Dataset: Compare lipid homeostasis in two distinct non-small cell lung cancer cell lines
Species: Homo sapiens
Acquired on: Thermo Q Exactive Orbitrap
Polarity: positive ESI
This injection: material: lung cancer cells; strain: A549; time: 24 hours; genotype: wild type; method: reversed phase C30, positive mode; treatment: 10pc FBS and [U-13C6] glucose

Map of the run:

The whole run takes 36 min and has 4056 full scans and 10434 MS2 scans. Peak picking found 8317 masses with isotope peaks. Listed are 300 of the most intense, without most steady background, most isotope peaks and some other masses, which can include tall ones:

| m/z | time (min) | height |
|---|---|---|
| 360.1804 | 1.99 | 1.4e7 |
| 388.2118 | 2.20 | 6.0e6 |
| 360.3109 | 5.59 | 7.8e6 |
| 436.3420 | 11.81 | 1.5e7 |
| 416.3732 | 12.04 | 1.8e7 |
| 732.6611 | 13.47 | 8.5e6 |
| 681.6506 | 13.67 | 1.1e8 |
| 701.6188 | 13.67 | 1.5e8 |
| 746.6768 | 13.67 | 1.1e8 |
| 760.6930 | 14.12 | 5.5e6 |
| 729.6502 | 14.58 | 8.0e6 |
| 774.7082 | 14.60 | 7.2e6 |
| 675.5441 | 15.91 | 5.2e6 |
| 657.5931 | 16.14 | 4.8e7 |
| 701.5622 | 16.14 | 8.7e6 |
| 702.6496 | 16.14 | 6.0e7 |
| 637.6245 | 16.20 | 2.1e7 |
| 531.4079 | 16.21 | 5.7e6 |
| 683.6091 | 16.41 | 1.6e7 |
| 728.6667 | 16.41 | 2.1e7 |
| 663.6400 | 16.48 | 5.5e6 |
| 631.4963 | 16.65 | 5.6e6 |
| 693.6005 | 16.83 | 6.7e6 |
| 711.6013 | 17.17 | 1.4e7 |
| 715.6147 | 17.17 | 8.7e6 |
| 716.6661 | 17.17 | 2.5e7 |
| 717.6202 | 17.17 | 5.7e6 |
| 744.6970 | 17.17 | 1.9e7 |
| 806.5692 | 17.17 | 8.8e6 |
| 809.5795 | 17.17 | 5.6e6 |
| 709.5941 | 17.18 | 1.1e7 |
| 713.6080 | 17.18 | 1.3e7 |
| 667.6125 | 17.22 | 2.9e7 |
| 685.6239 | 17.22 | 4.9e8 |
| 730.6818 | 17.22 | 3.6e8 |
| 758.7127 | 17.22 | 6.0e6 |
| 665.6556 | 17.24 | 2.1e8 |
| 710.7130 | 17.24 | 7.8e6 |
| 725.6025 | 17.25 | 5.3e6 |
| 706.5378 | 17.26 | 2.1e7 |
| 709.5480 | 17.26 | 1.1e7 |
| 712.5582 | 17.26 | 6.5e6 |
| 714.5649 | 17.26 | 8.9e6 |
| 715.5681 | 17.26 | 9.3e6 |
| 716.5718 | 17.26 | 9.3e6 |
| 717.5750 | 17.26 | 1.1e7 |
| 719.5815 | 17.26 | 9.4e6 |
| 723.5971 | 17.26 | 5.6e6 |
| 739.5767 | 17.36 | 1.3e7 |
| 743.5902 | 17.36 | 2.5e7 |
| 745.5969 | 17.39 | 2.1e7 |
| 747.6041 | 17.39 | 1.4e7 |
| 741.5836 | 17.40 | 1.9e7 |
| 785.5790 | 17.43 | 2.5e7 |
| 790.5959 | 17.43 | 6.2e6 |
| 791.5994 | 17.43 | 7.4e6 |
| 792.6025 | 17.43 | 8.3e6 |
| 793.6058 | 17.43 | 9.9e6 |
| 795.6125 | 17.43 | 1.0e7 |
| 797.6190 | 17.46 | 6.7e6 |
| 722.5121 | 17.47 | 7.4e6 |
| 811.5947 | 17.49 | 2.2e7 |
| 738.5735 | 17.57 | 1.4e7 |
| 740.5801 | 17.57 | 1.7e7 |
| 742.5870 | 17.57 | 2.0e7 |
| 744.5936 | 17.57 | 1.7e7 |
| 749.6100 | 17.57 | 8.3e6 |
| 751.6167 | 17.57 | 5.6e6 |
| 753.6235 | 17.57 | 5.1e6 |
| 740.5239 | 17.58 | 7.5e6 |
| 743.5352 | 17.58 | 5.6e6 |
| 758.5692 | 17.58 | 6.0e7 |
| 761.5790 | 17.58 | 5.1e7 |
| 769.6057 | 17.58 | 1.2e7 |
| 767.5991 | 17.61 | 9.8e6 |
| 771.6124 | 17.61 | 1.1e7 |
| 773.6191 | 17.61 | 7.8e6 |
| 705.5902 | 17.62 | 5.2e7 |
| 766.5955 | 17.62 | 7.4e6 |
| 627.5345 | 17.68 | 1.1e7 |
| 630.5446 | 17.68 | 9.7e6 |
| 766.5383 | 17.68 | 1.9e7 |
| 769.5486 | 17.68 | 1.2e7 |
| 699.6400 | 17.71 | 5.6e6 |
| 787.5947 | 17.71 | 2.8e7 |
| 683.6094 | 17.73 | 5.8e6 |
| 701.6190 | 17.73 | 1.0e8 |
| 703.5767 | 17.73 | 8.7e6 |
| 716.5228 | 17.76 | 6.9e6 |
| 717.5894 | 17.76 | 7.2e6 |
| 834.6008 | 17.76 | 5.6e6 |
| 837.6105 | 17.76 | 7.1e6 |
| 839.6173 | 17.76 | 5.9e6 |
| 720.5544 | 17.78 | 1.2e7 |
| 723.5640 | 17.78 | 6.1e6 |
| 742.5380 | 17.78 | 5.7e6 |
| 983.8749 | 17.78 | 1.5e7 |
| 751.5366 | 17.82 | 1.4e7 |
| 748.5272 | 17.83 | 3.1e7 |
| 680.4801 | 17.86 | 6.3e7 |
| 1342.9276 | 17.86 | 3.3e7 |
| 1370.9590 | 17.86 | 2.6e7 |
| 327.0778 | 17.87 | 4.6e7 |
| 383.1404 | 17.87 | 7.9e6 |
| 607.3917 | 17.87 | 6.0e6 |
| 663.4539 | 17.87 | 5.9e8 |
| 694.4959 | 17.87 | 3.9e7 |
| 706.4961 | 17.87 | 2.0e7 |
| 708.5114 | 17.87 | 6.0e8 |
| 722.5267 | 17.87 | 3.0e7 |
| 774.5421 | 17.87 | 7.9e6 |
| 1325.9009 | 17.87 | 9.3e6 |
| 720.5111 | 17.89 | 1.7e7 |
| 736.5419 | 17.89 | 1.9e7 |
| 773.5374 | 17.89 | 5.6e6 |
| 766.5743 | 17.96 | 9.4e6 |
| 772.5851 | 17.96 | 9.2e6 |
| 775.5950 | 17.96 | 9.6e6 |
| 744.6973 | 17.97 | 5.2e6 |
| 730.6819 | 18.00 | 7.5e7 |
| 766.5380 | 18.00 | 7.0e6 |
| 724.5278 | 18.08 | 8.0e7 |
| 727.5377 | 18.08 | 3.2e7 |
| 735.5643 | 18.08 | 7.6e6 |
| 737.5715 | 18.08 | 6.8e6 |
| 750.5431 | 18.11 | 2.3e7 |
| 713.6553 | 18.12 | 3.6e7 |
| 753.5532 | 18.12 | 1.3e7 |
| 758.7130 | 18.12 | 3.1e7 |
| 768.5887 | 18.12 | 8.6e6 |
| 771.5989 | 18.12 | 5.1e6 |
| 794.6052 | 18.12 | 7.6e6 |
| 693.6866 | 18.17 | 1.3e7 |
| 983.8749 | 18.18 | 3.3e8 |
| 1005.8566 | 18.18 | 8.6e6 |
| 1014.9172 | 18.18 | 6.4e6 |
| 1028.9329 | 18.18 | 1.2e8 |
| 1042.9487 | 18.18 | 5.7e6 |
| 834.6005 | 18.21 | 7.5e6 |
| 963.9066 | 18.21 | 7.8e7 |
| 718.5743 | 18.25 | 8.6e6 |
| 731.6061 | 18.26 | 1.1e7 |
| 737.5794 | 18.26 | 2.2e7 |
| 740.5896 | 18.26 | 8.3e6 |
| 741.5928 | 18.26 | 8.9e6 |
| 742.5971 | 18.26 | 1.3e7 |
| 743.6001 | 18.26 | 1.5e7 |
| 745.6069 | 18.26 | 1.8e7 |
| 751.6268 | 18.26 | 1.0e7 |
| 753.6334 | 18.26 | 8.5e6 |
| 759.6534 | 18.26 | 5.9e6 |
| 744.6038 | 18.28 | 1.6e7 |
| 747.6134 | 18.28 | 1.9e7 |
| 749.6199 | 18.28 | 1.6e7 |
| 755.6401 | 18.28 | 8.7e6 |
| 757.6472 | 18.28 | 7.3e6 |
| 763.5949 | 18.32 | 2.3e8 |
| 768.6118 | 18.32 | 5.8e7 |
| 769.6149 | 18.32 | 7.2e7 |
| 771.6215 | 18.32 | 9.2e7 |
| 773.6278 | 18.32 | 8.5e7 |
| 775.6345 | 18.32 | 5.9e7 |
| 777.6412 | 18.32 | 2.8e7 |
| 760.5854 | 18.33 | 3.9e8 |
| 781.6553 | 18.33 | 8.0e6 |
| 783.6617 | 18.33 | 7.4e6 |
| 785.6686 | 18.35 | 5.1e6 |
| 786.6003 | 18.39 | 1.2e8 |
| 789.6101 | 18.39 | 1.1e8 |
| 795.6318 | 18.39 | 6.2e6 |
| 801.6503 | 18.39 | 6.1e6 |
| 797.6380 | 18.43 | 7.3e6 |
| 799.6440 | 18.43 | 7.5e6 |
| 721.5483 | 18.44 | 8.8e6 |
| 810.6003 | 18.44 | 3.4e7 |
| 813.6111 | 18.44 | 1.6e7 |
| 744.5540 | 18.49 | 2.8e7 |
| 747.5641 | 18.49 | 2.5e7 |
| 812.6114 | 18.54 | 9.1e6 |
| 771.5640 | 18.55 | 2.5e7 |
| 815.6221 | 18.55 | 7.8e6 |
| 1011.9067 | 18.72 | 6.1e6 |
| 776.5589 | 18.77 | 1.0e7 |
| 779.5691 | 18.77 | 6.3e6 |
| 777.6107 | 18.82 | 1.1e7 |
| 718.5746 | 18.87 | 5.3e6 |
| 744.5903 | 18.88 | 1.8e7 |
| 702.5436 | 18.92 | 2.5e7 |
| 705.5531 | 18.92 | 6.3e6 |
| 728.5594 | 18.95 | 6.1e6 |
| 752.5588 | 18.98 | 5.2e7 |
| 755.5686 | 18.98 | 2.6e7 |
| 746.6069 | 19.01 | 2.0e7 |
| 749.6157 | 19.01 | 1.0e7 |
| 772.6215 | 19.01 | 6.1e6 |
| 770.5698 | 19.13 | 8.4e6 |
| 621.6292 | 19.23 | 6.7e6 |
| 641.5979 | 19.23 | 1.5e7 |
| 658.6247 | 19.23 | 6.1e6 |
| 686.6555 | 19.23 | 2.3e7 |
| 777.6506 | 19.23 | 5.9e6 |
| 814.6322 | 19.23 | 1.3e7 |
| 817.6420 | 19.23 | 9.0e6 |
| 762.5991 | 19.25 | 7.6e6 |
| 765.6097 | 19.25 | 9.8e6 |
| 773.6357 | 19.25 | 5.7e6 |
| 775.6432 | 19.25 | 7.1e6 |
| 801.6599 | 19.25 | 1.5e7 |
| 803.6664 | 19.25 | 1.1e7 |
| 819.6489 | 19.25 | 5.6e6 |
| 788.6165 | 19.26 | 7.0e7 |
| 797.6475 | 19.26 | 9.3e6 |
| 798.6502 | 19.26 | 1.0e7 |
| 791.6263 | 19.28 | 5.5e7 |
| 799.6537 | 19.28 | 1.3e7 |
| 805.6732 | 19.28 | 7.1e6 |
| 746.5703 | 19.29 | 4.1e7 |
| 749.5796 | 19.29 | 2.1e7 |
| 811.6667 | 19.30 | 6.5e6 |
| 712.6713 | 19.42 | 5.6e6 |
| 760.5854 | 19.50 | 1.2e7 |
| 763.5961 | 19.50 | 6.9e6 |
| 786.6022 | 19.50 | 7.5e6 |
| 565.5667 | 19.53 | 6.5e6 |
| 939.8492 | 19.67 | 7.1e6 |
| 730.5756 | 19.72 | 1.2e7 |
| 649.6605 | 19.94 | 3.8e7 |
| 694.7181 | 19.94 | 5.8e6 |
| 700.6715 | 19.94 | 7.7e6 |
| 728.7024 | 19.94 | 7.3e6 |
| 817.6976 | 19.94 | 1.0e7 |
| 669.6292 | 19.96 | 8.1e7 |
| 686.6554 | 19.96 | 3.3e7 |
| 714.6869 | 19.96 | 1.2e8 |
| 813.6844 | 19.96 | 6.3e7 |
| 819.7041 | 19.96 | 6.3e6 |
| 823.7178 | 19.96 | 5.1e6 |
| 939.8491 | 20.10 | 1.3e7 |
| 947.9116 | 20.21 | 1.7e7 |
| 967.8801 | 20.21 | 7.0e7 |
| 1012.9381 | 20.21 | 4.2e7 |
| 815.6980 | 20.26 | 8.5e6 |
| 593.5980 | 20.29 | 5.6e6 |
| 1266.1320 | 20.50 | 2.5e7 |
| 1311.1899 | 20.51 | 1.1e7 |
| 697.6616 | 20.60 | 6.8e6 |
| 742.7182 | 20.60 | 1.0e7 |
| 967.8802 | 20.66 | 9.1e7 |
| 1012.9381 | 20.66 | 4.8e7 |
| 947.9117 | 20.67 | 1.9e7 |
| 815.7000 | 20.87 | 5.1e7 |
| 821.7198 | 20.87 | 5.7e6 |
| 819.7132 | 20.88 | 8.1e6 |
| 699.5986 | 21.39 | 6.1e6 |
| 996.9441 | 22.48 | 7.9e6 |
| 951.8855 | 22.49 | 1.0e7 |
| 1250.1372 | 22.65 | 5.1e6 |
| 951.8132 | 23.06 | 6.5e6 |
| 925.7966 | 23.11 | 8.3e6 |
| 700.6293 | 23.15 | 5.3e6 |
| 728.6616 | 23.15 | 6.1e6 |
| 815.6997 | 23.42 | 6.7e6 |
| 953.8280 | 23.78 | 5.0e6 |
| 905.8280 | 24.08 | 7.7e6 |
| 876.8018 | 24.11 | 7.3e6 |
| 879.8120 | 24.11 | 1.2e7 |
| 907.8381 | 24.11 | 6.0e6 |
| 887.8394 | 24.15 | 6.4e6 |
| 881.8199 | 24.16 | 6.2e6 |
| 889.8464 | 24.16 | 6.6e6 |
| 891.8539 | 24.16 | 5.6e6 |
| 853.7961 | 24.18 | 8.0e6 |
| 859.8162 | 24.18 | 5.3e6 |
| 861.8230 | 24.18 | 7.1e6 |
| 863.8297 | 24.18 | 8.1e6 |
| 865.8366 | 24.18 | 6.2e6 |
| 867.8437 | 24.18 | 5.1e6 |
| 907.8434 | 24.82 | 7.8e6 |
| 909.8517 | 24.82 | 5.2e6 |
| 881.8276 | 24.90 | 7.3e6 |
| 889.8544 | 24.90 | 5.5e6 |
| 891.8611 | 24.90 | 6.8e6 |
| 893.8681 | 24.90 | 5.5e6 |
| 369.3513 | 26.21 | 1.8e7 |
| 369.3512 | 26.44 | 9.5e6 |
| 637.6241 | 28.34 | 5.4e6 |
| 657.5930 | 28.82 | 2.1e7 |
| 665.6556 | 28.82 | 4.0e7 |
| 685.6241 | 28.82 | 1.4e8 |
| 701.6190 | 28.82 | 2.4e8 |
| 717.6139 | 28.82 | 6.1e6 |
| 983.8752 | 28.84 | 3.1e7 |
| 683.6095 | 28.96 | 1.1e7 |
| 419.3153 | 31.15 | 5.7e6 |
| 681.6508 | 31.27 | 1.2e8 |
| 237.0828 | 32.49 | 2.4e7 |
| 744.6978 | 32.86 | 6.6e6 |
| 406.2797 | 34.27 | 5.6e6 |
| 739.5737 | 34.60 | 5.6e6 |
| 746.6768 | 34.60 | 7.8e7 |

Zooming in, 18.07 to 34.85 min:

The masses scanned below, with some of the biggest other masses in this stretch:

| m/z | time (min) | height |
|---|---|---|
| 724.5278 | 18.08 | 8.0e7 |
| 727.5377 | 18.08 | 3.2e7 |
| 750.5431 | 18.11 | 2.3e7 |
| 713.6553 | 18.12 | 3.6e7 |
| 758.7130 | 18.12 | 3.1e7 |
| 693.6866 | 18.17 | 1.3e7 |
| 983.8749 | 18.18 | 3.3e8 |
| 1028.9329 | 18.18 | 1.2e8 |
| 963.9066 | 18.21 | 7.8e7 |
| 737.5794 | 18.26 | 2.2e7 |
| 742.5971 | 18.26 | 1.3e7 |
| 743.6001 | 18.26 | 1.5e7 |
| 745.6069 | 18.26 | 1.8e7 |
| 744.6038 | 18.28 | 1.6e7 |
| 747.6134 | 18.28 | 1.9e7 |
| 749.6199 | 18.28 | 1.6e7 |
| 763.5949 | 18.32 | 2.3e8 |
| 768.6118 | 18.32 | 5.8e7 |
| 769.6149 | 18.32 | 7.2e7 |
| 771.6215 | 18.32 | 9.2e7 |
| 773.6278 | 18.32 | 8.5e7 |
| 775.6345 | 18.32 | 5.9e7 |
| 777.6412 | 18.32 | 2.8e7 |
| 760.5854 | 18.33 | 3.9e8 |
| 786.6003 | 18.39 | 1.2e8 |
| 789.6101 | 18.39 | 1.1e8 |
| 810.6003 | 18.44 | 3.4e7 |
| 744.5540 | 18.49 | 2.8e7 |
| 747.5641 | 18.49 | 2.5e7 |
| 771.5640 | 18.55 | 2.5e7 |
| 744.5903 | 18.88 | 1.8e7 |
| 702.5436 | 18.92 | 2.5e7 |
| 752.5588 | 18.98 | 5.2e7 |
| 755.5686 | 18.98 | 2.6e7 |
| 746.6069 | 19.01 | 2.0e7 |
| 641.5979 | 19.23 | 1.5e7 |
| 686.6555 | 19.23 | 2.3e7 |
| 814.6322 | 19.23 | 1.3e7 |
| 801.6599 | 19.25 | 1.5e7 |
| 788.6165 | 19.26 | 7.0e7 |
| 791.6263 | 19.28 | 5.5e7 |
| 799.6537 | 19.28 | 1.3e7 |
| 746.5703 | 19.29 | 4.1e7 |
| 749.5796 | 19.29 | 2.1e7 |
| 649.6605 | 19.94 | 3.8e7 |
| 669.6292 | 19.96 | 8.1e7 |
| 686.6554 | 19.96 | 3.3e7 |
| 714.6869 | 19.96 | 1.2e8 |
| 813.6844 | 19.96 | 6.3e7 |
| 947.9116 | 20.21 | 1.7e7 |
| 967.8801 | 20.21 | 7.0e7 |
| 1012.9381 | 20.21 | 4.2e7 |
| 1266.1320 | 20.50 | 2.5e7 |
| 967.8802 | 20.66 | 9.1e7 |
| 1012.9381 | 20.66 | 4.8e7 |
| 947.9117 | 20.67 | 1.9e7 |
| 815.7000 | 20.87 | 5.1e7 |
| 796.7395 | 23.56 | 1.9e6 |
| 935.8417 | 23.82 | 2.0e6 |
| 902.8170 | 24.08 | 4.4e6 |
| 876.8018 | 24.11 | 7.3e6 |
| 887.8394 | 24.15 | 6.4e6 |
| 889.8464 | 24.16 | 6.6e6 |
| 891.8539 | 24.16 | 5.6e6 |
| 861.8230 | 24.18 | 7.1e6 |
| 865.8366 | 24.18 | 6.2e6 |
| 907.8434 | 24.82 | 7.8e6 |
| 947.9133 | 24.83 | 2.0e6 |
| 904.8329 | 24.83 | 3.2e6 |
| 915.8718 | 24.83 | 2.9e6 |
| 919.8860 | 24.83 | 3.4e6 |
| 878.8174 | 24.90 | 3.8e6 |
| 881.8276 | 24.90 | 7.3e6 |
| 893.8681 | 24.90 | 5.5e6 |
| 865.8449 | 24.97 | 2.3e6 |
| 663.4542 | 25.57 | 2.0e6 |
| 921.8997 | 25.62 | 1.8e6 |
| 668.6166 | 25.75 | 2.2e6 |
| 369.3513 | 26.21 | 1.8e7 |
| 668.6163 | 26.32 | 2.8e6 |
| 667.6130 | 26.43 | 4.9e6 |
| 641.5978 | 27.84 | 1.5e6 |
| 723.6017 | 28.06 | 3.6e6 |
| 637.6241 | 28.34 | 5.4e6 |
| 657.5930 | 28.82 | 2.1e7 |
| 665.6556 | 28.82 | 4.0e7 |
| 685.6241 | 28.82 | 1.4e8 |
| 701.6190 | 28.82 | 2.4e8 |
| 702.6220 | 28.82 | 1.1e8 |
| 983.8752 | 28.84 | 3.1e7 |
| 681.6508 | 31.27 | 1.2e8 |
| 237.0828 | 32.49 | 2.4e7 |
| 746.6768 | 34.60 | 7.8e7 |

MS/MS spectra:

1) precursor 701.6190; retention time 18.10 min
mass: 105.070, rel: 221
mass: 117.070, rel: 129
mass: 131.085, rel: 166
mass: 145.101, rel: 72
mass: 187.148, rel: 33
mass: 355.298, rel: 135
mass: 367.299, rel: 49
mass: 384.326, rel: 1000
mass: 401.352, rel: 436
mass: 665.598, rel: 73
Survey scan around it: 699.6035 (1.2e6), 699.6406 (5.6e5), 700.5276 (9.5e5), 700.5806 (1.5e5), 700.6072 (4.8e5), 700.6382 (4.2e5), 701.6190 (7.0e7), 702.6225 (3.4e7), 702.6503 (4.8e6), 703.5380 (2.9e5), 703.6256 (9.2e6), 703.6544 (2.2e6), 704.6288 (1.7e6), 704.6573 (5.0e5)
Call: Fragments: 401.352 C26H45N2O+, 384.326 C26H42NO+, 131.085 C10H11+, 105.070 C8H9+. Tentatively CCCCCCC(O)CCCCCCCCCCC(=O)NCc1cccc(CNC(=O)CCCCCCCCCCC(O)CCCCCC)c1 or a related isomer (C44H80N2O4, [M+H]+).

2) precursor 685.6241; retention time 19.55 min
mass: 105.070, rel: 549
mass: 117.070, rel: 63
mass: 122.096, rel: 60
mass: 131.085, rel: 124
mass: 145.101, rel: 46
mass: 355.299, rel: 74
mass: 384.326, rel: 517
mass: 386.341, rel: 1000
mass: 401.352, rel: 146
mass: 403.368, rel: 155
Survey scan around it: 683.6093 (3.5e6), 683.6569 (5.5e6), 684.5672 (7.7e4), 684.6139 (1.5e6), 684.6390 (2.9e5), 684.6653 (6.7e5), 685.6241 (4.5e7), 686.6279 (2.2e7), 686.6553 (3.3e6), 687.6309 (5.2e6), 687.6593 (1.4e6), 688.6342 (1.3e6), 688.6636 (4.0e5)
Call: Peaks explained: 403.368 C26H47N2O+, 386.341 C26H44NO+, 384.326 C26H42NO+, 105.070 C8H9+. Best ion formula, uncertain: C44H81N2O3+.
Possible structures for C44H80N2O3 [M+H]+ (probability): 15% CCCCCCCCCCCCCCCCCC(=O)NCc1cccc(CNC(=O)CCCCCCCCCCC(O)CCCCCC)c1; 4% CCCCCCCCCCCCCCCCCC(=O)NCc1ccc(CNC(=O)CCCCCCCCCCC(O)CCCCCC)cc1 (in silico); 81% none of these

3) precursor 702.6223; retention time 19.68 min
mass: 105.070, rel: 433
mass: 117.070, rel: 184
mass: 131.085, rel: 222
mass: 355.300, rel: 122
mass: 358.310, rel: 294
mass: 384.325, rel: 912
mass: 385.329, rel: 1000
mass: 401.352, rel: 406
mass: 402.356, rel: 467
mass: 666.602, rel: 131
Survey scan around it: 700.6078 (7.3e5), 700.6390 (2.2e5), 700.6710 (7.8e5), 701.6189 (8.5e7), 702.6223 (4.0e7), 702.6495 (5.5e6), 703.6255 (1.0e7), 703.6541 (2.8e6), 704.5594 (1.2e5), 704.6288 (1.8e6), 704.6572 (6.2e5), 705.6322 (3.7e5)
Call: Precursor loses 2 H2O to 666.602. By mass alone: 131.085 C10H11+, 117.070 C9H9+, 105.070 C8H9+.

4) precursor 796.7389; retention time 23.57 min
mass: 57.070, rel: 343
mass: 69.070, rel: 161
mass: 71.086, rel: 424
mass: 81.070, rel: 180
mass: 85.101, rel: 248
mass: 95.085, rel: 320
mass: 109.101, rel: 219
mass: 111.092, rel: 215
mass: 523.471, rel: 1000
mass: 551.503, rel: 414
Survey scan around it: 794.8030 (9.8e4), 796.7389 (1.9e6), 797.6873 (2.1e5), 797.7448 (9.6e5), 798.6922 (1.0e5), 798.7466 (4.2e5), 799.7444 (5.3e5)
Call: Fragment formulas: 523.471 C33H63O4+, 71.086 C5H11+. Level 3: TG 46:0 | C49H94O6 | [M+NH4]+.

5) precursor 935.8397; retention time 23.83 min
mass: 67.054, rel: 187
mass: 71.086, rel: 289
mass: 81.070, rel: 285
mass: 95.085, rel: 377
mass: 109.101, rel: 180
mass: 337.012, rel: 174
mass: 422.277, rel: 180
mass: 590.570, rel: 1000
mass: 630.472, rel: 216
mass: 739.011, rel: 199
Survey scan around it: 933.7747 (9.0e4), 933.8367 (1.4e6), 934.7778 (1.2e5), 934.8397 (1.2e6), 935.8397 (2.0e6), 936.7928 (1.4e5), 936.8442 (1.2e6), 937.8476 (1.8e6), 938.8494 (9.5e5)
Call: By mass alone: 109.101 C8H13+, 95.085 C7H11+, 81.070 C6H9+, 71.086 C5H11+, 67.054 C5H7+.

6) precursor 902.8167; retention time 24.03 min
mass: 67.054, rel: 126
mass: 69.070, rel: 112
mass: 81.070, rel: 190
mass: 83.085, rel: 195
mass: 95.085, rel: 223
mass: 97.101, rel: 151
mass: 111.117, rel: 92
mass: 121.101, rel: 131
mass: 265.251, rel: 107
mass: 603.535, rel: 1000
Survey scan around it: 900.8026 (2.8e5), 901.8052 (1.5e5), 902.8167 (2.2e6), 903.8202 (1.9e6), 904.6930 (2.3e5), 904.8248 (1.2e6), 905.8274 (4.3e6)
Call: Peaks explained: 603.535 C39H71O4+, 95.085 C7H11+, 83.085 C6H11+, 81.070 C6H9+. triacylglycerol; TG 54:3; C57H104O6; [M+NH4]+. Sum composition; the individual chains are not resolved.

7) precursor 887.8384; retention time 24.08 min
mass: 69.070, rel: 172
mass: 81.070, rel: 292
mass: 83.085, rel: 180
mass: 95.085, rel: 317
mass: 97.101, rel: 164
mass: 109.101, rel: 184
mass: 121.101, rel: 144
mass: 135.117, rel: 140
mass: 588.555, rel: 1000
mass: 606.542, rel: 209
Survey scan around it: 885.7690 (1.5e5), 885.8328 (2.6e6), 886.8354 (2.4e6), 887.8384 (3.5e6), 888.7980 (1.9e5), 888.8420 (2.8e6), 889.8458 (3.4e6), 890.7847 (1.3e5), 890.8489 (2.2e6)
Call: By mass alone: 109.101 C8H13+, 95.085 C7H11+, 83.085 C6H11+, 81.070 C6H9+, 69.070 C5H9+.

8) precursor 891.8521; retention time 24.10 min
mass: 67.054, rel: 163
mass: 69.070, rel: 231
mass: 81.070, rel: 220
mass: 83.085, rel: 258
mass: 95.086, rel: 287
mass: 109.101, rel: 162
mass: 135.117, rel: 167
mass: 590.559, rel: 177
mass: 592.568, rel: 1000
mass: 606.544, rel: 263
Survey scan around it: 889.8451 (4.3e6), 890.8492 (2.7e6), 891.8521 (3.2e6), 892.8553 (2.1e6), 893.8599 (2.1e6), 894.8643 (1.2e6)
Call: By mass alone: 135.117 C10H15+, 95.086 C7H11+, 83.085 C6H11+, 81.070 C6H9+, 69.070 C5H9+.

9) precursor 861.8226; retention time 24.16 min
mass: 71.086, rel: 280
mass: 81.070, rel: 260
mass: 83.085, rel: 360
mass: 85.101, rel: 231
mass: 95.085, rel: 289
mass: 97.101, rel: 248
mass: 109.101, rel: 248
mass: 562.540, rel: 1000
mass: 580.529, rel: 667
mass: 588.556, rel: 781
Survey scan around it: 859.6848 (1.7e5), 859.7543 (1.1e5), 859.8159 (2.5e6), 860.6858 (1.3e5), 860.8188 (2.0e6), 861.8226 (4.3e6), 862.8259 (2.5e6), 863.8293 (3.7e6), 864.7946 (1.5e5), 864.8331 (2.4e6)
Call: By mass alone: 109.101 C8H13+, 95.085 C7H11+, 83.085 C6H11+, 81.070 C6H9+, 71.086 C5H11+.

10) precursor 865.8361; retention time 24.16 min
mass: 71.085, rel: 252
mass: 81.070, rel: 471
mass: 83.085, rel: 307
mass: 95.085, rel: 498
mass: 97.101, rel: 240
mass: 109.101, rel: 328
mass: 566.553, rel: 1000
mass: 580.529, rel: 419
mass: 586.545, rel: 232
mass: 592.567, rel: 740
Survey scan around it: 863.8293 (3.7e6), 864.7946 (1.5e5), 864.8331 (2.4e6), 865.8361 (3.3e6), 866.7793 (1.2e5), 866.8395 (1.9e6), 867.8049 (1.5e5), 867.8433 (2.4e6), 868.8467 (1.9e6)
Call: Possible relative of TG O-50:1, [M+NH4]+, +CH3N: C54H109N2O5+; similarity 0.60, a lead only. By mass alone: 109.101 C8H13+, 95.085 C7H11+, 83.085 C6H11+, 81.070 C6H9+, 71.085 C5H11+.

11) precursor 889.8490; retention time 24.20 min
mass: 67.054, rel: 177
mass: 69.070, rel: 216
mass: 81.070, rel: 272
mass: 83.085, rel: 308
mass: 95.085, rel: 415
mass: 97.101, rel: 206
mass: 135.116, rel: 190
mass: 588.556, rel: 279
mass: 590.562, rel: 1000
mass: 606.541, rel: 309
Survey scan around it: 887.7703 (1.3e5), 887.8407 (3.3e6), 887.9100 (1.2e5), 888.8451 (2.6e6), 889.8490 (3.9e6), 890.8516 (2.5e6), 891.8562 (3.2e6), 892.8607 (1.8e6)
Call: By mass alone: 97.101 C7H13+, 95.085 C7H11+, 83.085 C6H11+, 81.070 C6H9+, 69.070 C5H9+.

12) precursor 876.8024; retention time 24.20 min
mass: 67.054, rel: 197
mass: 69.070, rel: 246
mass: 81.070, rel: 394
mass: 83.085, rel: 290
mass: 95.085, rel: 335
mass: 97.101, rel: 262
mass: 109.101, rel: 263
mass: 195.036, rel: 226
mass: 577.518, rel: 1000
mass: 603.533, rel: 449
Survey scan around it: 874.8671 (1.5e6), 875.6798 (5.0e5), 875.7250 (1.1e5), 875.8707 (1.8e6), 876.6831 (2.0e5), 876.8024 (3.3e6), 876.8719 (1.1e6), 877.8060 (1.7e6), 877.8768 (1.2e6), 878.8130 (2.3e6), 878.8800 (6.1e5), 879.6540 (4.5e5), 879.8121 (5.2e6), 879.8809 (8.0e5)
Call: Fragments: 603.533 C39H71O4+, 577.518 C37H69O4+, 109.101 C8H13+, 95.085 C7H11+, 83.085 C6H11+, 81.070 C6H9+. Level 3: TG 52:2 | C55H102O6 | [M+NH4]+. Sum composition; the individual chains are not resolved.

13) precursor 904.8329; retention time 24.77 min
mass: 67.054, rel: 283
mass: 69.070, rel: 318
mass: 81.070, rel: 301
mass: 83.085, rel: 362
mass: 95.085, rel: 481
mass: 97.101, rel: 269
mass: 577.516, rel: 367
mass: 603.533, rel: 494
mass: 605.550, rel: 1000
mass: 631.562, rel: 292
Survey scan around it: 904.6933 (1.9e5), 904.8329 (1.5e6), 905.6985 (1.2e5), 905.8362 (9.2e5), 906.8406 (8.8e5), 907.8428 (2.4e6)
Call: Peaks explained: 605.550 C39H73O4+, 603.533 C39H71O4+. triacylglycerol; TG 54:2; C57H106O6; [M+NH4]+. Only the total of carbons and double bonds is known.

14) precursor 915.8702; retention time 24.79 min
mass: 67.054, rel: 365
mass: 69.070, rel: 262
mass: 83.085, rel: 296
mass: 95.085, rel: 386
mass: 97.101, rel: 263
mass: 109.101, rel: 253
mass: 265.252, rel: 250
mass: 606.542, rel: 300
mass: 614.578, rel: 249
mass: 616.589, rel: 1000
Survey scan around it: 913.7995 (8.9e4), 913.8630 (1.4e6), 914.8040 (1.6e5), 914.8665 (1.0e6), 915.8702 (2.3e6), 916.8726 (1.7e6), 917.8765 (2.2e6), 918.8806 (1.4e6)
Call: By mass alone: 97.101 C7H13+, 95.085 C7H11+, 83.085 C6H11+, 69.070 C5H9+, 67.054 C5H7+.

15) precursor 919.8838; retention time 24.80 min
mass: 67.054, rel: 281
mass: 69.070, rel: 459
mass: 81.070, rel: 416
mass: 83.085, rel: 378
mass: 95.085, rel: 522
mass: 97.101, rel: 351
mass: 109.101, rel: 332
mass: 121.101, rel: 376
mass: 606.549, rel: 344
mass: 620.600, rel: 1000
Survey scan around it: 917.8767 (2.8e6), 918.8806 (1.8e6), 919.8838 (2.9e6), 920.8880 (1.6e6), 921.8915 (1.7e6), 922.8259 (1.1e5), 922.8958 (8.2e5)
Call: By mass alone: 121.101 C9H13+, 95.085 C7H11+, 83.085 C6H11+, 81.070 C6H9+, 69.070 C5H9+.

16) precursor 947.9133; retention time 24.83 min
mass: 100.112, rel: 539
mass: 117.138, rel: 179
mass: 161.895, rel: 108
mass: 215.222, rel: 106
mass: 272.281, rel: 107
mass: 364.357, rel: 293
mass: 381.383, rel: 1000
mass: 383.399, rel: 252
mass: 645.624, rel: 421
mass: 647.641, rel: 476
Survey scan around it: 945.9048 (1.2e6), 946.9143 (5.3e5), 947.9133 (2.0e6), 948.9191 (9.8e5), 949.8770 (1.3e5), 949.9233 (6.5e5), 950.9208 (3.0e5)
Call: By mass alone: 117.138 C6H17N2+, 100.112 C6H14N+.

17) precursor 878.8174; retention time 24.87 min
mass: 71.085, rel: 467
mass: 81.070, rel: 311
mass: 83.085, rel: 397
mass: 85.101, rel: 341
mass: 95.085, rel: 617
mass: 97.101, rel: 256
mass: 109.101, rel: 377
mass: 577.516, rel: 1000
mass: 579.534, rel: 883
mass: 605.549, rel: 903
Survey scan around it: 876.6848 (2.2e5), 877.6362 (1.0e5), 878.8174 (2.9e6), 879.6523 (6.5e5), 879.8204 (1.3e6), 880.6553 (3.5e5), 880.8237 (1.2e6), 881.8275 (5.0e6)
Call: Fragment formulas: 605.549 C39H73O4+, 579.534 C37H71O4+, 577.516 C37H69O4+, 95.085 C7H11+, 83.085 C6H11+, 71.085 C5H11+. Lipid: TG 52:1 (C55H104O6, [M+NH4]+). Only the total of carbons and double bonds is known.

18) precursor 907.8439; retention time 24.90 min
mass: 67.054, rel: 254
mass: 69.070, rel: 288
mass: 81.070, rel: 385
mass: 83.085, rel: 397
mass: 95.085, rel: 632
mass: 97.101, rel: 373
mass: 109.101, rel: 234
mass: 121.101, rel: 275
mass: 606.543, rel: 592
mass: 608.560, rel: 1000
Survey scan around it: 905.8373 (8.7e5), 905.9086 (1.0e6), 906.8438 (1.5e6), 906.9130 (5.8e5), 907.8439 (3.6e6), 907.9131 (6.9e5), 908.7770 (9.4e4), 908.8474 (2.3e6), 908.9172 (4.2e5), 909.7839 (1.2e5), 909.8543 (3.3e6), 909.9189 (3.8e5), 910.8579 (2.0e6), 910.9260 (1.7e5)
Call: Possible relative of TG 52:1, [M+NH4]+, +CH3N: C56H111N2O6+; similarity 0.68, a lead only. By mass alone: 97.101 C7H13+, 95.085 C7H11+, 83.085 C6H11+, 81.070 C6H9+, 69.070 C5H9+.

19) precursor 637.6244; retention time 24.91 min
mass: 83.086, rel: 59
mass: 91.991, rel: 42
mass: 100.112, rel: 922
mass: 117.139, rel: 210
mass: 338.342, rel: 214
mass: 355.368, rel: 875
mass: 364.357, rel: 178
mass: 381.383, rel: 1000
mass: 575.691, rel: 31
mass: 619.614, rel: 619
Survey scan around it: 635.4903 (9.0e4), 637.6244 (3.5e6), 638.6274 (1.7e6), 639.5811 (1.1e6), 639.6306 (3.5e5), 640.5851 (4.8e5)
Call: Assigned ions: 381.383 C24H49N2O+, 100.112 C6H14N+. Likely formula C40H80N2O3 ([M+H]+, ion C40H81N2O3+). Class: Fatty Acyls.

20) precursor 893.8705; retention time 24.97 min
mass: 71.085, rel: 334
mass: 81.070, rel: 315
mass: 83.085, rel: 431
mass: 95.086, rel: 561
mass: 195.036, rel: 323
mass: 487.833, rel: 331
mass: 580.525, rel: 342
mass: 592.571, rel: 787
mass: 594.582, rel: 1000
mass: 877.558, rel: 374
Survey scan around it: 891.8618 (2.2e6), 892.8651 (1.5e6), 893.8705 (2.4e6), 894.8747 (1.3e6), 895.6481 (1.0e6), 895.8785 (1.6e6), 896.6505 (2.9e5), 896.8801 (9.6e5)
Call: By mass alone: 95.086 C7H11+, 83.085 C6H11+, 81.070 C6H9+, 71.085 C5H11+.

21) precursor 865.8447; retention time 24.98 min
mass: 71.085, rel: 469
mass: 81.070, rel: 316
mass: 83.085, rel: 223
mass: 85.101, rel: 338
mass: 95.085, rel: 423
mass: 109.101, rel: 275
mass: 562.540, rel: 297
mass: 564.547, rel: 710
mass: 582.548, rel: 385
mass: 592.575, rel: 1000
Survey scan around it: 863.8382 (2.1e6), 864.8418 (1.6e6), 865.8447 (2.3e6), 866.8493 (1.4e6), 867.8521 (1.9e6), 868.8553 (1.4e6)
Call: By mass alone: 109.101 C8H13+, 95.085 C7H11+, 85.101 C6H13+, 81.070 C6H9+, 71.085 C5H11+.

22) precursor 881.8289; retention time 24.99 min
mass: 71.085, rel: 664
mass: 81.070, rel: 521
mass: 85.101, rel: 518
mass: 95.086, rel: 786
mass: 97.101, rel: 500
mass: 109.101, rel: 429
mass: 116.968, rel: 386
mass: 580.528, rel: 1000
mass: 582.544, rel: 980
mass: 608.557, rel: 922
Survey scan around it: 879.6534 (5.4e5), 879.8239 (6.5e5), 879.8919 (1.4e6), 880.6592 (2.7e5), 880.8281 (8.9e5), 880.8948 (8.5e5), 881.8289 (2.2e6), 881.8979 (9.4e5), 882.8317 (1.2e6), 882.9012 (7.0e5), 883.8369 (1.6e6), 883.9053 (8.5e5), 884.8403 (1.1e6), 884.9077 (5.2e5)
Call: By mass alone: 97.101 C7H13+, 95.086 C7H11+, 85.101 C6H13+, 81.070 C6H9+, 71.085 C5H11+.

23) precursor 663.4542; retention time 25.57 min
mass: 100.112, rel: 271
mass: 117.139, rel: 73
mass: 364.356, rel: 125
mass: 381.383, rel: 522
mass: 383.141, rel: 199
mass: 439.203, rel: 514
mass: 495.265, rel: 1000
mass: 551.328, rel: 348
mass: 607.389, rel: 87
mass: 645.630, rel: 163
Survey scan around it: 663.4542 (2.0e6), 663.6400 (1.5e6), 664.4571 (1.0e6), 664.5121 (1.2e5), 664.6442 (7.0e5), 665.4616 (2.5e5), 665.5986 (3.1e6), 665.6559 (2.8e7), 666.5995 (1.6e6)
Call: Peaks explained: 551.328 C34H48O4P+, 495.265 C30H40O4P+, 439.203 C26H32O4P+. Likely Tris(2,4-di-tert-butylphenyl)phosphate, CC(C)(C)c1ccc(OP(=O)(Oc2ccc(C(C)(C)C)cc2C(C)(C)C)Oc2ccc(C(C)(C)C)cc2C(C)(C)C)c(C(C)(C)C)c1 or a close isomer (C42H63O4P, [M+H]+). Class: Organic phosphoric acids and derivatives.
Possible structures for C42H63O4P [M+H]+ (probability): 40% Tris(2,4-di-tert-butylphenyl)phosphate, CC(C)(C)c1ccc(OP(=O)(Oc2ccc(C(C)(C)C)cc2C(C)(C)C)Oc2ccc(C(C)(C)C)cc2C(C)(C)C)c(C(C)(C)C)c1; 3% tris(3,5-ditert-butylphenyl) phosphate, CC(C)(C)c1cc(OP(=O)(Oc2cc(C(C)(C)C)cc(C(C)(C)C)c2)Oc2cc(C(C)(C)C)cc(C(C)(C)C)c2)cc(C(C)(C)C)c1; 57% none of these

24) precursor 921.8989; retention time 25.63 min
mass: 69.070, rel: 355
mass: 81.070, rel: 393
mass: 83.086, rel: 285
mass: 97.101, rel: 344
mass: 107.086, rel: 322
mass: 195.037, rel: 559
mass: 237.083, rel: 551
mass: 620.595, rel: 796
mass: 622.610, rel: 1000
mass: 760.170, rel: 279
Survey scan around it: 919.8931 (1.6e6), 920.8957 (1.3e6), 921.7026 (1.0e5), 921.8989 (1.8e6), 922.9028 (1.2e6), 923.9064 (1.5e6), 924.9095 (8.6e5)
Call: By mass alone: 107.086 C8H11+, 97.101 C7H13+, 83.086 C6H11+, 81.070 C6H9+, 69.070 C5H9+.

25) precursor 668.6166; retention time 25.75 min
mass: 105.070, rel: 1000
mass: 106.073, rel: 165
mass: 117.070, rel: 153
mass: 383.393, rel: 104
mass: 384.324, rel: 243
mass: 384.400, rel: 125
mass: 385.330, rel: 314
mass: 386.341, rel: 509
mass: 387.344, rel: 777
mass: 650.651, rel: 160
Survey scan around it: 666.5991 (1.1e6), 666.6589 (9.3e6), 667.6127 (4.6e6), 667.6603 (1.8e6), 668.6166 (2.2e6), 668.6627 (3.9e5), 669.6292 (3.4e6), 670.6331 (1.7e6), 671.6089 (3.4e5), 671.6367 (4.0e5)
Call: By mass alone: 117.070 C9H9+, 105.070 C8H9+.

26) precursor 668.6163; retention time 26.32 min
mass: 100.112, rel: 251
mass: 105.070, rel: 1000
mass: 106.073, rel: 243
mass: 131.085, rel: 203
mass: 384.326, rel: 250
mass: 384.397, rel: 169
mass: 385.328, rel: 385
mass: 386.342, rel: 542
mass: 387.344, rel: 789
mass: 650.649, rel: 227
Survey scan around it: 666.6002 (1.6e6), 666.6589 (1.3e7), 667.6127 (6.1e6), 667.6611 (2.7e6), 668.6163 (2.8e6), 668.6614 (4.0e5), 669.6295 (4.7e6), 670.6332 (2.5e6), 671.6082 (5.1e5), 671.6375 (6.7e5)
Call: By mass alone: 131.085 C10H11+, 105.070 C8H9+, 100.112 C6H14N+.

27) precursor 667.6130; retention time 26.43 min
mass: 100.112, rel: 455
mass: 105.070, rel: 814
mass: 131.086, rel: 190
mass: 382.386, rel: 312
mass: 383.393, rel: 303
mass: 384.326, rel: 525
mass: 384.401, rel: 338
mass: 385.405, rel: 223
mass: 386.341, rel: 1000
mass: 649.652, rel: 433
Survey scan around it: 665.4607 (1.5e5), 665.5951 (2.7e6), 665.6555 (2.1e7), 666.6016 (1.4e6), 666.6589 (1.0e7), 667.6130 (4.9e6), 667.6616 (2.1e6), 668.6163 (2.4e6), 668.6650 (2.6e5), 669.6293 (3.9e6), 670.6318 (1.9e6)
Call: Ranked ion formulas (unconfirmed): C44H79N2O2+ 0.63. By mass alone: 131.086 C10H11+, 105.070 C8H9+, 100.112 C6H14N+.

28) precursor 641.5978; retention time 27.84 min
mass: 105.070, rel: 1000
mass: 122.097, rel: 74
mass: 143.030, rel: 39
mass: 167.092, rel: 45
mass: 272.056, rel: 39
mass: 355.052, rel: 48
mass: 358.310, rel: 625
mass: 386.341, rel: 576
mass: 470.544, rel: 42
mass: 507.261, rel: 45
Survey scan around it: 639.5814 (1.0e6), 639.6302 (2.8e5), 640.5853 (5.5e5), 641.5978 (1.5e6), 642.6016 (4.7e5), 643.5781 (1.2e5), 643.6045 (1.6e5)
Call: Assigned ions: 358.310 C24H40NO+, 105.070 C8H9+. Likely formula C42H76N2O2 ([M+H]+, ion C42H77N2O2+).
Possible structures for C42H76N2O2 [M+H]+ (probability): 21% CCCCCCCCCCCCCCCCCC(=O)NCc1cccc(CNC(=O)CCCCCCCCCCCCCCC)c1 (in silico); 79% none of these

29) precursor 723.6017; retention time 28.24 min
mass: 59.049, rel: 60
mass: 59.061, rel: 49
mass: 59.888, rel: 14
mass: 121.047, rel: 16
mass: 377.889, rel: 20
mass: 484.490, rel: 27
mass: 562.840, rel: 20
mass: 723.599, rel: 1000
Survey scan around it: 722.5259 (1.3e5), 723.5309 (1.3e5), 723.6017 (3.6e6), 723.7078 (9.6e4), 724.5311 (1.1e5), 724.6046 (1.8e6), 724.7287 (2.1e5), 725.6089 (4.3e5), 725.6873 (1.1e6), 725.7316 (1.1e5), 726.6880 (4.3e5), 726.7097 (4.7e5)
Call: By mass alone: 59.061 C2H7N2+, 59.049 C3H7O+.

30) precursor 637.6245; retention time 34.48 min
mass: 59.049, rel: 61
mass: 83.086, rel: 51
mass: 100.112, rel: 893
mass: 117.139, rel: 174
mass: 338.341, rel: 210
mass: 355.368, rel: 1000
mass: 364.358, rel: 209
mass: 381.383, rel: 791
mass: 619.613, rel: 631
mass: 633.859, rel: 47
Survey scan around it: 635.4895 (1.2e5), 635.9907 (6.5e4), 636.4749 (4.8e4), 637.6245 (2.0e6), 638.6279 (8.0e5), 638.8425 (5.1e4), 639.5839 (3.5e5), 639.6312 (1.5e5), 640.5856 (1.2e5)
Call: Peaks explained: 619.613 C40H79N2O2+, 381.383 C24H49N2O+, 355.368 C22H47N2O+, 100.112 C6H14N+. Likely formula C40H80N2O3 ([M+H]+, ion C40H81N2O3+). Class: Fatty Acyls.

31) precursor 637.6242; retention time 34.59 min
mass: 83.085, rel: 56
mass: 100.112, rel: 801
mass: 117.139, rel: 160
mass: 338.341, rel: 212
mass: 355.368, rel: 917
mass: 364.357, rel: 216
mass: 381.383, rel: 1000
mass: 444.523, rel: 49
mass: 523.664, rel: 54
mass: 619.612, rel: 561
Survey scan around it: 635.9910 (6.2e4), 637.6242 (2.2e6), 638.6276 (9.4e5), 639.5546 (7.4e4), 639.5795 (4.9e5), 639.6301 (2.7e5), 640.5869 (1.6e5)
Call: Assigned product ions: 381.383 C24H49N2O+, 355.368 C22H47N2O+, 100.112 C6H14N+. Likely formula C40H80N2O3 ([M+H]+, ion C40H81N2O3+). Class: Fatty Acyls.

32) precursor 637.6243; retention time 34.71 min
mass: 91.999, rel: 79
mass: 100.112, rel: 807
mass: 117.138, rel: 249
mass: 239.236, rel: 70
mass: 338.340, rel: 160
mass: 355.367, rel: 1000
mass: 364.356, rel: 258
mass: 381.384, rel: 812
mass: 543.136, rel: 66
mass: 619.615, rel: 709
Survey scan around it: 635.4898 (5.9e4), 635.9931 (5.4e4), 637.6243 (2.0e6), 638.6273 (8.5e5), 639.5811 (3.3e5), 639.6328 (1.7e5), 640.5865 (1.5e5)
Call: Assigned product ions: 381.384 C24H49N2O+, 355.367 C22H47N2O+, 100.112 C6H14N+. Likely formula C40H80N2O3 ([M+H]+, ion C40H81N2O3+). Class: Fatty Acyls.

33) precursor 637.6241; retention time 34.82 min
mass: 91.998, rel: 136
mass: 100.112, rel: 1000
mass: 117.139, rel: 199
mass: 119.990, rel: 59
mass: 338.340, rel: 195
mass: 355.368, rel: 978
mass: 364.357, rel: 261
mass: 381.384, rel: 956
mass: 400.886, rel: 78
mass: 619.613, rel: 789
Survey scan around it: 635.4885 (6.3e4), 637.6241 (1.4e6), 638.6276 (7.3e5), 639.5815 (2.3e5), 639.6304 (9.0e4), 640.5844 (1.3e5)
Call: Peaks explained: 619.613 C40H79N2O2+, 381.384 C24H49N2O+, 355.368 C22H47N2O+, 100.112 C6H14N+. Likely formula C40H80N2O3 ([M+H]+, ion C40H81N2O3+). Class: Fatty Acyls.

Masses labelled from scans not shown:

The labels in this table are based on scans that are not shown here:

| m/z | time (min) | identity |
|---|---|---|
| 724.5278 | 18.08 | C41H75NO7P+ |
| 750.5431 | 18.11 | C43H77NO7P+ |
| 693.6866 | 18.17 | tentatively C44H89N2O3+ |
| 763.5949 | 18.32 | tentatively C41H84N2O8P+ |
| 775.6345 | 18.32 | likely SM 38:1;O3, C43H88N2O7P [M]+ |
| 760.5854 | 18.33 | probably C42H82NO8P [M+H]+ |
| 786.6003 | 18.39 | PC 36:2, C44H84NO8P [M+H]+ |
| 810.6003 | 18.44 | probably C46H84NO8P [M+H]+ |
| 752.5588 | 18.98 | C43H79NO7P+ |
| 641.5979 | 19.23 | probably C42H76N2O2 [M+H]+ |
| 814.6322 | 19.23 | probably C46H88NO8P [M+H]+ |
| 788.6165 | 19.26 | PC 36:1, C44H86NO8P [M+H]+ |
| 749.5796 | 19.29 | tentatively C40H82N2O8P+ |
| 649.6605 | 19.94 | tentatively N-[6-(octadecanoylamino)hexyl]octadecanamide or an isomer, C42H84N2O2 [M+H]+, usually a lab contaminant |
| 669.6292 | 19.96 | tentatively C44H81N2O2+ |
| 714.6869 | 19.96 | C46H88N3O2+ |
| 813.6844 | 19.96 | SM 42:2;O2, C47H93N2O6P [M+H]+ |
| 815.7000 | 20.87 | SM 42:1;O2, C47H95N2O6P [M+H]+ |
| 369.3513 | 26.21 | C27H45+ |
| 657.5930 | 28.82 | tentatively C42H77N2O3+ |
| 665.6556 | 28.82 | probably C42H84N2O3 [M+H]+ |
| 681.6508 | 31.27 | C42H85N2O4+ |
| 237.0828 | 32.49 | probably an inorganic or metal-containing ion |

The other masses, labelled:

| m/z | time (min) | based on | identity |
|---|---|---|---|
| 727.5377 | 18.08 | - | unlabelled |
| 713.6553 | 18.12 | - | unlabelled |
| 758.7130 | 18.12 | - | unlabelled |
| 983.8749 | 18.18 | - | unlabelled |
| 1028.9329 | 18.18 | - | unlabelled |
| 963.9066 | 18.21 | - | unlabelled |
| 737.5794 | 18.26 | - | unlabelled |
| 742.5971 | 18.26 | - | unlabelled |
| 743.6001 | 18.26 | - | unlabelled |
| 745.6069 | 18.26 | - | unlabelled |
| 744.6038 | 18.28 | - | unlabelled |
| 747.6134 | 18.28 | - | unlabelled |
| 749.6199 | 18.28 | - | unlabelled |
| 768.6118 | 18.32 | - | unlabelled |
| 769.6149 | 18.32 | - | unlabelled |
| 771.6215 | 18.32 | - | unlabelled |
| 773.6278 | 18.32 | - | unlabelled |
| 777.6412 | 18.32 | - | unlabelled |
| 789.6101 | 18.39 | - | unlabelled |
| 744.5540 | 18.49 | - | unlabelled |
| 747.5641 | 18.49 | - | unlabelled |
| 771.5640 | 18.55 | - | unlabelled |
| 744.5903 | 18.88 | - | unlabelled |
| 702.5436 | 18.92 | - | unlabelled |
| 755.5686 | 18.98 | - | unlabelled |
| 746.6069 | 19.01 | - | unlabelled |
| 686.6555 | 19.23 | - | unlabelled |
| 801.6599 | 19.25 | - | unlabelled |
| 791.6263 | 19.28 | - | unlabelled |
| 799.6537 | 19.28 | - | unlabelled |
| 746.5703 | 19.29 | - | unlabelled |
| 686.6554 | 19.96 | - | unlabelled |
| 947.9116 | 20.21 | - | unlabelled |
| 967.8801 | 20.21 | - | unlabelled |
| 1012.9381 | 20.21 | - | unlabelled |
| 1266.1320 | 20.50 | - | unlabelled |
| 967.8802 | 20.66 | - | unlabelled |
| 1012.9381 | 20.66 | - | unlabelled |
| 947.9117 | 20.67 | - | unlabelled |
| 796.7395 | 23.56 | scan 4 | TG 46:0, C49H94O6 [M+NH4]+ |
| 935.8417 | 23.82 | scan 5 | unlabelled |
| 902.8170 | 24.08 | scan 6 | TG 54:3, C57H104O6 [M+NH4]+ |
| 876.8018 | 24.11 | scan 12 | TG 52:2, C55H102O6 [M+NH4]+ |
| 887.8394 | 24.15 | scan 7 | unlabelled |
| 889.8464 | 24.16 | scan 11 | unlabelled |
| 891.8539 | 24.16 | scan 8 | unlabelled |
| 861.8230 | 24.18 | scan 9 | unlabelled |
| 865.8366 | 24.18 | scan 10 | unlabelled |
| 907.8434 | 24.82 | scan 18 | unlabelled |
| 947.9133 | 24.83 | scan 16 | unlabelled |
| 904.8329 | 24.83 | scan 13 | TG 54:2, C57H106O6 [M+NH4]+ |
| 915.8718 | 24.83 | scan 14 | unlabelled |
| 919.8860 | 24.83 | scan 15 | unlabelled |
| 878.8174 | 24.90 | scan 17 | TG 52:1, C55H104O6 [M+NH4]+ |
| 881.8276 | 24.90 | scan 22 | unlabelled |
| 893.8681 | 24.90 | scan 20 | unlabelled |
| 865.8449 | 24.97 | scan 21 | unlabelled |
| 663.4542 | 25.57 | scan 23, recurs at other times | likely Tris(2,4-di-tert-butylphenyl)phosphate or an isomer, C42H63O4P [M+H]+, usually a lab contaminant (perhaps background, or a peak's tail) |
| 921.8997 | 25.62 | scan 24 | unlabelled |
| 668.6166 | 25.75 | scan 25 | unlabelled |
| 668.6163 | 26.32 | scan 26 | unlabelled |
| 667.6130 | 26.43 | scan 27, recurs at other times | unlabelled (perhaps background, or a peak's tail) |
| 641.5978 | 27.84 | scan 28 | probably C42H76N2O2 [M+H]+ |
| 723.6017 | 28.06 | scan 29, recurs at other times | unlabelled (perhaps background, or a peak's tail) |
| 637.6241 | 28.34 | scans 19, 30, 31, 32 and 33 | probably C40H80N2O3 [M+H]+ |
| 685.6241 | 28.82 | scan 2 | tentatively C44H81N2O3+ |
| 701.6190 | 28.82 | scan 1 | tentatively CCCCCCC(O)CCCCCCCCCCC(=O)NCc1cccc(CNC(=O)CCCCCCCCCCC(O)CCCCCC)c1 or an isomer, C44H80N2O4 [M+H]+, usually a lab contaminant |
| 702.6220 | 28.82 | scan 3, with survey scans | probably an isotope peak of 701.6190 |
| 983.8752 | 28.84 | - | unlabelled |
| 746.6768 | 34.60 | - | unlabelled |